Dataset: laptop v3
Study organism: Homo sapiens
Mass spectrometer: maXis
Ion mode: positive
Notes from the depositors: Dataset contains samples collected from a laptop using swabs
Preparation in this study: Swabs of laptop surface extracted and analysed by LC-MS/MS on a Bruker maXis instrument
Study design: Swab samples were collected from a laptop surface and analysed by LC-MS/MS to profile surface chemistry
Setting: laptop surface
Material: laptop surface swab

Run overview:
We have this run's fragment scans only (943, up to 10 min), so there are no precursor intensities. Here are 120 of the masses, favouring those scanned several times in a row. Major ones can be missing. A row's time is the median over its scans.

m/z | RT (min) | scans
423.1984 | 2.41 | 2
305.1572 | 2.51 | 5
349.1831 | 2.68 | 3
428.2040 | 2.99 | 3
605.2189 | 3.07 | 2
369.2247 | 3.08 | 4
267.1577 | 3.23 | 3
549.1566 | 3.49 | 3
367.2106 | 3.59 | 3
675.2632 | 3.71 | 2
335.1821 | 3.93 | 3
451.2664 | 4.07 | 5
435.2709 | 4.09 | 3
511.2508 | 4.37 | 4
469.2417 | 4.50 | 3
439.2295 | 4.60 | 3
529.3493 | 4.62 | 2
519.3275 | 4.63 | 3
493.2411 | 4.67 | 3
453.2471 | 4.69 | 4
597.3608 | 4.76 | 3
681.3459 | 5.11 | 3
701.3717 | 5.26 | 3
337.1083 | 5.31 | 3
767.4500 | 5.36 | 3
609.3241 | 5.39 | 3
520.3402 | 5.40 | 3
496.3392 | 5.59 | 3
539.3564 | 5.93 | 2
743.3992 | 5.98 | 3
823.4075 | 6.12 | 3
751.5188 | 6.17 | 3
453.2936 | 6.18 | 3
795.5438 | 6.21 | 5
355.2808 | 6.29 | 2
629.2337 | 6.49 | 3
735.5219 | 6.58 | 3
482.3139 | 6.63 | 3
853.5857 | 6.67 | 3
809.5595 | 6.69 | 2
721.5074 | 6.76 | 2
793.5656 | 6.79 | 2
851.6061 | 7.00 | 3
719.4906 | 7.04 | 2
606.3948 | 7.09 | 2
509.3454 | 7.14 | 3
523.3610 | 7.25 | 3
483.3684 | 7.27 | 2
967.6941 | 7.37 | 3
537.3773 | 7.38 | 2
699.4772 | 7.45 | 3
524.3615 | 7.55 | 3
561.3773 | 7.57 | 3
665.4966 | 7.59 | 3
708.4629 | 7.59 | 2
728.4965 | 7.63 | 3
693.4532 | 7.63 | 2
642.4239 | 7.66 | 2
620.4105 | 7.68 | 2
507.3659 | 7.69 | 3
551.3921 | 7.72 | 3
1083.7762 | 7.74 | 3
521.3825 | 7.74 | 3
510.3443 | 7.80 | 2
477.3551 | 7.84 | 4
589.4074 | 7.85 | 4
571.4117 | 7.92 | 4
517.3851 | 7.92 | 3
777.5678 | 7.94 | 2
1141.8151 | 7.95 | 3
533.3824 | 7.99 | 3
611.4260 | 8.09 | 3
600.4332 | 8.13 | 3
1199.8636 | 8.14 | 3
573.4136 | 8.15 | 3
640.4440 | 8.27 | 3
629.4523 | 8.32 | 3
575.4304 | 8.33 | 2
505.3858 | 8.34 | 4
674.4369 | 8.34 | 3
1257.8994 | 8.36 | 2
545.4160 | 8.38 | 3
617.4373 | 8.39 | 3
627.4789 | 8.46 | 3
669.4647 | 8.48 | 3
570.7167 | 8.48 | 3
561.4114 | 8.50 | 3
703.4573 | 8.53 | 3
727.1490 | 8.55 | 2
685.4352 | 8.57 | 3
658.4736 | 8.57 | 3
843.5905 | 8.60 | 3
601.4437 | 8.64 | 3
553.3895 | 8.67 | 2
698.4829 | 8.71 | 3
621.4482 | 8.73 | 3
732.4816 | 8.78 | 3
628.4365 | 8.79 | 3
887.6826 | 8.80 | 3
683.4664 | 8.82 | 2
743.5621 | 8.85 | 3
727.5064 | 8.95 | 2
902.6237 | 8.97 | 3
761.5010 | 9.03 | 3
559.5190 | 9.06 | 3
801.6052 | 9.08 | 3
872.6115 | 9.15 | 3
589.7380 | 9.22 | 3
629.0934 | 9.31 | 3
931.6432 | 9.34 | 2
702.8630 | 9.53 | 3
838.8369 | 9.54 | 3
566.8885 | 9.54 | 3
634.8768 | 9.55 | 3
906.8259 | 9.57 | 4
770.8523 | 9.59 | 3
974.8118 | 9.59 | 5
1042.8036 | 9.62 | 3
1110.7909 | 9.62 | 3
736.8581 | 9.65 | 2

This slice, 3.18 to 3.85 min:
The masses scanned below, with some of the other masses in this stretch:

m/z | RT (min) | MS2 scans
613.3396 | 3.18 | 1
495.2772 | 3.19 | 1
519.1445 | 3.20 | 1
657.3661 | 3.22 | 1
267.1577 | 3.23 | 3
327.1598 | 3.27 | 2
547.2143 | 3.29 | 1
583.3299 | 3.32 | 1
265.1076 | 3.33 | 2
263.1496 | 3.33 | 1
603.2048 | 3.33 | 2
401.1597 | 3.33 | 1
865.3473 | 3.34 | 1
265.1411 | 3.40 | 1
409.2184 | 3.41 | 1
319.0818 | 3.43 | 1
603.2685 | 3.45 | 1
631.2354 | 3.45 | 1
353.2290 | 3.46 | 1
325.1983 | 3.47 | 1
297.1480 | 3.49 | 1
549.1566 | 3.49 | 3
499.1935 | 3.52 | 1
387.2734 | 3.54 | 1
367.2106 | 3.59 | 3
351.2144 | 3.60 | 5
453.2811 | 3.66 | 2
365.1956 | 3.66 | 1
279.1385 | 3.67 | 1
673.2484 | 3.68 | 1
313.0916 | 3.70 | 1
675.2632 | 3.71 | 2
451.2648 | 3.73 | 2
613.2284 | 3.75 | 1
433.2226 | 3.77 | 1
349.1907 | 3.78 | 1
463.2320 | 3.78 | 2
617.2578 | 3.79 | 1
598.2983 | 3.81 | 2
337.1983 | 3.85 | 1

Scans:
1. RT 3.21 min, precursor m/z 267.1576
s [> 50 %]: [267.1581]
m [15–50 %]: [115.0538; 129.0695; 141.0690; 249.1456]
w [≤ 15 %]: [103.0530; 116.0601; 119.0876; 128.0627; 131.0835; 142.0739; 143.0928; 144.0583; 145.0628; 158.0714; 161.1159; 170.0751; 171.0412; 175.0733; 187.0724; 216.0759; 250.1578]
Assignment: Tentative composition C15H23O4+. This scan alone may not settle the call.

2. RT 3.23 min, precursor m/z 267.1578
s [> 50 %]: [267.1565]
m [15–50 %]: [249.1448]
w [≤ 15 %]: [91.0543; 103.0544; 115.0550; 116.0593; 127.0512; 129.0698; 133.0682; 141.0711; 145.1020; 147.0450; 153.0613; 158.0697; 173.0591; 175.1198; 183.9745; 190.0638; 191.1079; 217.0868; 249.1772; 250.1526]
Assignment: By mass alone: 103.0544 C8H7+, 91.0543 C7H7+.

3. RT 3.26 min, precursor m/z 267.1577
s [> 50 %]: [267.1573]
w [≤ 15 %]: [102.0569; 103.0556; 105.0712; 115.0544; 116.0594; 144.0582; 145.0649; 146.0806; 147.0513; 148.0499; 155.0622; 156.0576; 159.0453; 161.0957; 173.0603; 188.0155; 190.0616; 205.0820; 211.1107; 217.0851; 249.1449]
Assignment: Tentative composition C15H23O4+. This scan alone may not settle the call.

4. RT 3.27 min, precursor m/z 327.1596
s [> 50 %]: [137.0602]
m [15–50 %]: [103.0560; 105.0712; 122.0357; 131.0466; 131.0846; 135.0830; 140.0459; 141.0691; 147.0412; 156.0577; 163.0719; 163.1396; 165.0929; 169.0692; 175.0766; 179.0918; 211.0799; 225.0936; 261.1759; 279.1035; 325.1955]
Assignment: The ion is C20H23O4+. This scan alone may not settle the call. Some main peaks are unassigned, so the spectrum may be mixed.

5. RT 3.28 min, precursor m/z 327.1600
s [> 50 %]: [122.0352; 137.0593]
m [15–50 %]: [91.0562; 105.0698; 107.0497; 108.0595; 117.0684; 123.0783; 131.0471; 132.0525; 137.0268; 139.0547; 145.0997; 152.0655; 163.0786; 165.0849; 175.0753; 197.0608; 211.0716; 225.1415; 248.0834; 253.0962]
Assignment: Likely formula C20H22O4 ([M+H]+, ion C20H23O4+). Some main peaks are unassigned, so the spectrum may be mixed.

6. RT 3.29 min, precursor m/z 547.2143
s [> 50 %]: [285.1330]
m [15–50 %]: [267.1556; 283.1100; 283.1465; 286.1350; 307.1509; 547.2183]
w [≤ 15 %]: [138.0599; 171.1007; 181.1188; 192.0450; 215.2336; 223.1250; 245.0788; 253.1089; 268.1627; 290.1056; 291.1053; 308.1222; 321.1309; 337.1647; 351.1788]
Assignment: Tentative composition C26H36NaO11+. This ion alone may not settle the call. Confidence 0.70.
Peaks: 171.1007 C9H15O3+; 181.1188 C9H18NaO2+; 245.0788 C12H14NaO4+; 267.1556 C13H24NaO4+; 285.1330 C14H21O6+; 291.1053 C10H20NaO8+; 307.1509 C15H24NaO5+; 321.1309 C15H22NaO6+; 337.1647 C18H25O6+; 547.2183 precursor

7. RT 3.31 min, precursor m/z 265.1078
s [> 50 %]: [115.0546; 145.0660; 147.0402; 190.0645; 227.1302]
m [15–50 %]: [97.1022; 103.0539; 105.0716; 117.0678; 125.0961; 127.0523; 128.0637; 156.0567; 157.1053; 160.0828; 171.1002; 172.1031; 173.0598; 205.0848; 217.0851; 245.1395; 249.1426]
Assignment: Tentative composition C14H17O5+. Some main peaks are unassigned, so the spectrum may be mixed.

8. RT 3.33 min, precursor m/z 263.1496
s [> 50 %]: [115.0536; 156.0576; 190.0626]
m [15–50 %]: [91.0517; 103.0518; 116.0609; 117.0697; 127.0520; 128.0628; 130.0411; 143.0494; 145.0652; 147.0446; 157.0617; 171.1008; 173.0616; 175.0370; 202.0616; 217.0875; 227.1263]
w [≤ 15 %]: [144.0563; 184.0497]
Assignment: By mass alone: 115.0536 C9H7+.

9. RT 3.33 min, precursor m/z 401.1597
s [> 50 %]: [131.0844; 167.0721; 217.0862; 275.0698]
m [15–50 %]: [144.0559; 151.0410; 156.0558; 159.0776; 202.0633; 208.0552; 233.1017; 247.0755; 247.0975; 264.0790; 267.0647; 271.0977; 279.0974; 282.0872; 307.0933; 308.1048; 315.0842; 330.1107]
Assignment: Tentative composition C22H25O7+.

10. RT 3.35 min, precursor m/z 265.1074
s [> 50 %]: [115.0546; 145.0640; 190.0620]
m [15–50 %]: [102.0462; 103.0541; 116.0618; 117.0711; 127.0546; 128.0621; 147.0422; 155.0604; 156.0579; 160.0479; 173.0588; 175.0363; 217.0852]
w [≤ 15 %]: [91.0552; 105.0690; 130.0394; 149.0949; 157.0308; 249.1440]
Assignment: Likely formula C14H16O5 ([M+H]+, ion C14H17O5+). Confidence 0.76.
Ranked candidates for C14H16O5 [M+H]+: COC(=O)C=CC=Cc1cc(OC)c(O)c(OC)c1 (0.10); none of these (0.90)
Peaks: 102.0462 C8H6+•; 103.0541 C8H7+ loss of C6H10O5; 105.0690 C8H9+ loss of C6H8O5; 115.0546 C9H7+ loss of C5H10O5; 116.0618 C9H8+•; 127.0546 C10H7+ loss of C4H10O5; 128.0621 C10H8+•; 145.0640 C10H9O+ loss of C4H8O4; 156.0579 C11H8O+•; 173.0588 C11H9O2+ loss of C3H8O3; 190.0620 C11H10O3+•; 217.0852 C13H13O3+ loss of CH4O2

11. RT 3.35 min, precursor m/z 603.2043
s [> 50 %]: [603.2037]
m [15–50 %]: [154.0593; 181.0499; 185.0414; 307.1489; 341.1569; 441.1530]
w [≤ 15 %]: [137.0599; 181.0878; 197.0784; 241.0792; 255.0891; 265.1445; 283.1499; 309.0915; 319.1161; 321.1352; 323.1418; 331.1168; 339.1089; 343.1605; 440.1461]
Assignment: Tentative composition C28H36NaO13+. Confidence 0.83.
Peaks: 137.0599 C8H9O2+; 181.0499 C9H9O4+; 185.0414 C6H10NaO5+; 197.0784 C8H14NaO4+; 265.1445 C15H21O4+; 283.1499 C13H24NaO5+; 307.1489 C24H19+; 309.0915 C22H13O2+; 321.1352 C17H21O6+; 339.1089 C16H19O8+; 341.1569 C15H26NaO7+; 343.1605 C13H27O10+; 440.1461 C22H25NaO8+•; 441.1530 C22H26NaO8+ loss of C6H10O5; 603.2037 precursor

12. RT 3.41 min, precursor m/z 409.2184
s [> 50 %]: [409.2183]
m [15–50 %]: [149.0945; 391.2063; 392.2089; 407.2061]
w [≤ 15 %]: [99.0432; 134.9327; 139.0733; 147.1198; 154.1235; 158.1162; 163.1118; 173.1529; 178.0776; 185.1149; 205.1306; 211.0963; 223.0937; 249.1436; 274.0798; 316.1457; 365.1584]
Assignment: Neutral losses: H2O to 391.2063. By mass alone: 154.1235 C9H16NO+.

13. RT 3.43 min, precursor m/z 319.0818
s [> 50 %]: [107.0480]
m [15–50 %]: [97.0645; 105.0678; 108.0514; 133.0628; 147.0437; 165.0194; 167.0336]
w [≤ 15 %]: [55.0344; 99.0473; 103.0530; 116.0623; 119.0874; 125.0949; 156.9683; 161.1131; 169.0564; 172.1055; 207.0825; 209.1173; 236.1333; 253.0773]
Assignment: The ion is C16H15O7+. This scan alone may not settle the call. Some main peaks are unassigned, so the spectrum may be mixed.

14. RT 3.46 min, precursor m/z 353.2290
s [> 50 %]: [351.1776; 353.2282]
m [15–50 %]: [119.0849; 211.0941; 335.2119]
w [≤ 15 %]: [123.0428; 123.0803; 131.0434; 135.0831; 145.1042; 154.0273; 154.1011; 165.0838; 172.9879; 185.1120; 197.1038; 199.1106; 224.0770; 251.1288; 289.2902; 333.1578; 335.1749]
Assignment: By mass alone: 119.0849 C9H11+.

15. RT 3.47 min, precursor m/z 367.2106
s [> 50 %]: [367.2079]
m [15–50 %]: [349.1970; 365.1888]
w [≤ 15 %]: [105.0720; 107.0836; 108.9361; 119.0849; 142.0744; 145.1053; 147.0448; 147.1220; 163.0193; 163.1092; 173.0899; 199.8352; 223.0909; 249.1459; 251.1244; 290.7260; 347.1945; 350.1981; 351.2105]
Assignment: Tentative composition C18H32NaO6+. This scan alone may not settle the call.

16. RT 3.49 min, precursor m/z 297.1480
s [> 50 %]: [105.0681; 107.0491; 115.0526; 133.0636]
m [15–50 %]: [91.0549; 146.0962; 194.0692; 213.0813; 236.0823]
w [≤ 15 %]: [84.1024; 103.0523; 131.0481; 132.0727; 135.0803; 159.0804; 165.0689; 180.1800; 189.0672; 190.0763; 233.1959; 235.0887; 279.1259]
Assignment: Tentative composition C19H21O3+. This scan alone may not settle the call. Some main peaks are unassigned, so the spectrum may be mixed.

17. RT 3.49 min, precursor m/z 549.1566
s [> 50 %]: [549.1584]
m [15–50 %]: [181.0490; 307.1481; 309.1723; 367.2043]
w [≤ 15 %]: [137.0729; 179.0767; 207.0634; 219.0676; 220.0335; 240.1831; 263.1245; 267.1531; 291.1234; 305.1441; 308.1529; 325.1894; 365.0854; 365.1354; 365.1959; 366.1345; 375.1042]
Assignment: Tentative composition C24H30NaO13+. This scan alone may not settle the call.

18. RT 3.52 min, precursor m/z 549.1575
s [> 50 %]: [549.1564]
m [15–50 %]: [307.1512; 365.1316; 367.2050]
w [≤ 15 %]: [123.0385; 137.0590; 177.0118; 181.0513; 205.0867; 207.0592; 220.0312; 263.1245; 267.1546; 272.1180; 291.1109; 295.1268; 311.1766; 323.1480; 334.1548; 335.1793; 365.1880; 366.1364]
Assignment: Tentative composition C24H30NaO13+. This scan alone may not settle the call.

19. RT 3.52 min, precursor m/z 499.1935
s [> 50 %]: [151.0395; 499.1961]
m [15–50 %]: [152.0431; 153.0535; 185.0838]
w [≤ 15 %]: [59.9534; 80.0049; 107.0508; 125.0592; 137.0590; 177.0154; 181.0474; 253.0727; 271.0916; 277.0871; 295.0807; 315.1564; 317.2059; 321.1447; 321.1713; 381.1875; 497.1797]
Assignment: Likely formula C25H32O9 ([M+Na]+, ion C25H32NaO9+). This ion alone may not settle the call. Confidence 0.76.
Peaks: 125.0592 C7H9O2+; 137.0590 C8H9O2+; 151.0395 C8H7O3+; 153.0535 C8H9O3+; 177.0154 C7H6NaO4+; 181.0474 C7H10NaO4+; 295.0807 C14H15O7+; 315.1564 C17H24NaO4+ loss of C8H8O5; 321.1447 C19H22NaO3+ loss of C6H10O6; 321.1713 C18H25O5+ loss of C7H7NaO4; 499.1961 precursor

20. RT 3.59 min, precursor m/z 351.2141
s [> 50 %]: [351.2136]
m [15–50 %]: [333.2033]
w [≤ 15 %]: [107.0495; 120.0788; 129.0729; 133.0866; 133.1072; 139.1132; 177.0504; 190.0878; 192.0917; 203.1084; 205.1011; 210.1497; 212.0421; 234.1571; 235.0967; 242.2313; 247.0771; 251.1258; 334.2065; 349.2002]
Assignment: Neutral losses: H2O to 333.2033. By mass alone: 133.0866 C6H13O3+, 107.0495 C7H7O+.

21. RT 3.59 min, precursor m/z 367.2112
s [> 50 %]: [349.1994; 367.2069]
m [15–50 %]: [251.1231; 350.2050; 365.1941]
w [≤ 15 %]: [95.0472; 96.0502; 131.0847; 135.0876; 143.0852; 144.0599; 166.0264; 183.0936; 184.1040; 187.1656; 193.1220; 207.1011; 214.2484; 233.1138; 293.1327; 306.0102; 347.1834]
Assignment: Neutral losses: H2O to 349.1994. By mass alone: 143.0852 C11H11+, 131.0847 C10H11+.

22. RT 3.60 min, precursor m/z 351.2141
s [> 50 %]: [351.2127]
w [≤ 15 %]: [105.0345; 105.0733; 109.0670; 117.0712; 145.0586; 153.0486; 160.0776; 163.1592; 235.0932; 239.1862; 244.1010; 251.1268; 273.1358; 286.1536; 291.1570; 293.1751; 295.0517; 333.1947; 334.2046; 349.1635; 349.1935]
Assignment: Tentative composition C18H32NaO5+. The call may need more than this one scan.

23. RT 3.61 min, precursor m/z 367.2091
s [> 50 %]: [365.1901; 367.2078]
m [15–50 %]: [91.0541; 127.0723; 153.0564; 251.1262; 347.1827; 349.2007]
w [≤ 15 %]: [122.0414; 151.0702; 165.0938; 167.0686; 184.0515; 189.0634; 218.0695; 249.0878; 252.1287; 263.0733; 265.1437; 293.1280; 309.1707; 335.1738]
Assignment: By mass alone: 91.0541 C7H7+.

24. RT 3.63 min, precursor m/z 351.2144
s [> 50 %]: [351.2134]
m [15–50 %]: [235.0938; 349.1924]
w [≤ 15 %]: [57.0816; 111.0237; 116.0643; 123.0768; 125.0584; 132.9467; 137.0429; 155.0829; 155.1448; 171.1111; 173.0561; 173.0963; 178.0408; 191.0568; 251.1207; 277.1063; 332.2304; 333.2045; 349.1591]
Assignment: Neutral losses: H2O to 333.2045.

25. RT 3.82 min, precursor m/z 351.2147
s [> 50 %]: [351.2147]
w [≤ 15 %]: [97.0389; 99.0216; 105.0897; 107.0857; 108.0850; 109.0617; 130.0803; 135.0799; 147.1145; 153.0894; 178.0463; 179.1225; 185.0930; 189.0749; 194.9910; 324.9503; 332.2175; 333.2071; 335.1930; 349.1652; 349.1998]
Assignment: Tentative composition C20H31O5+. The call may need more than this one scan.

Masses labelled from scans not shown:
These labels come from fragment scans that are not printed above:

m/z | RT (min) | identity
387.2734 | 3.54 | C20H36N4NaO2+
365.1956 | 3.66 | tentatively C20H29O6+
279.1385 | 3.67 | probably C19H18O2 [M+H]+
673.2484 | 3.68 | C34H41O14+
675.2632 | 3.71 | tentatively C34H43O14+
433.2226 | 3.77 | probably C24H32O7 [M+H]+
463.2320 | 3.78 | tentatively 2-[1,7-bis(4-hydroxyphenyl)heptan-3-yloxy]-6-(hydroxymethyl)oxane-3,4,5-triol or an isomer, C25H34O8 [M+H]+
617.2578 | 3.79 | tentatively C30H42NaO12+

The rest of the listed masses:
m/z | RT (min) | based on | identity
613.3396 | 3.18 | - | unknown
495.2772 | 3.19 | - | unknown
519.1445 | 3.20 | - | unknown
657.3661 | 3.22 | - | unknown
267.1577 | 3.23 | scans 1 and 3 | tentatively C15H23O4+
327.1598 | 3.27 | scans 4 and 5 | probably C20H22O4 [M+H]+ (the spectrum may be mixed)
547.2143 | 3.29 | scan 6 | tentatively C26H36NaO11+
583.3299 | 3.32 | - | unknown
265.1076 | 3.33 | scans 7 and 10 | probably C14H16O5 [M+H]+
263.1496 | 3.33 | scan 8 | unknown
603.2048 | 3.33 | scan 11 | tentatively C28H36NaO13+
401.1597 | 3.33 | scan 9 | tentatively C22H25O7+
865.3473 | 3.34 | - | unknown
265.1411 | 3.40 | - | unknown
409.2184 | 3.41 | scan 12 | unknown
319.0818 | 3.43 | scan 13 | probably C16H15O7+ (the spectrum may be mixed)
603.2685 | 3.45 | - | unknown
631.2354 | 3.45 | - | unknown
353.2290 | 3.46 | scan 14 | unknown
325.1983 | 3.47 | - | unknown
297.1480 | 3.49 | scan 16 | tentatively C19H21O3+ (the spectrum may be mixed)
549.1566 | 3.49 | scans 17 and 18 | tentatively C24H30NaO13+
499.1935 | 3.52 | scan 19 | probably C25H32O9 [M+Na]+
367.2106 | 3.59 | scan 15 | tentatively C18H32NaO6+
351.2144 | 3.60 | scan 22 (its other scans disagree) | tentatively C18H32NaO5+
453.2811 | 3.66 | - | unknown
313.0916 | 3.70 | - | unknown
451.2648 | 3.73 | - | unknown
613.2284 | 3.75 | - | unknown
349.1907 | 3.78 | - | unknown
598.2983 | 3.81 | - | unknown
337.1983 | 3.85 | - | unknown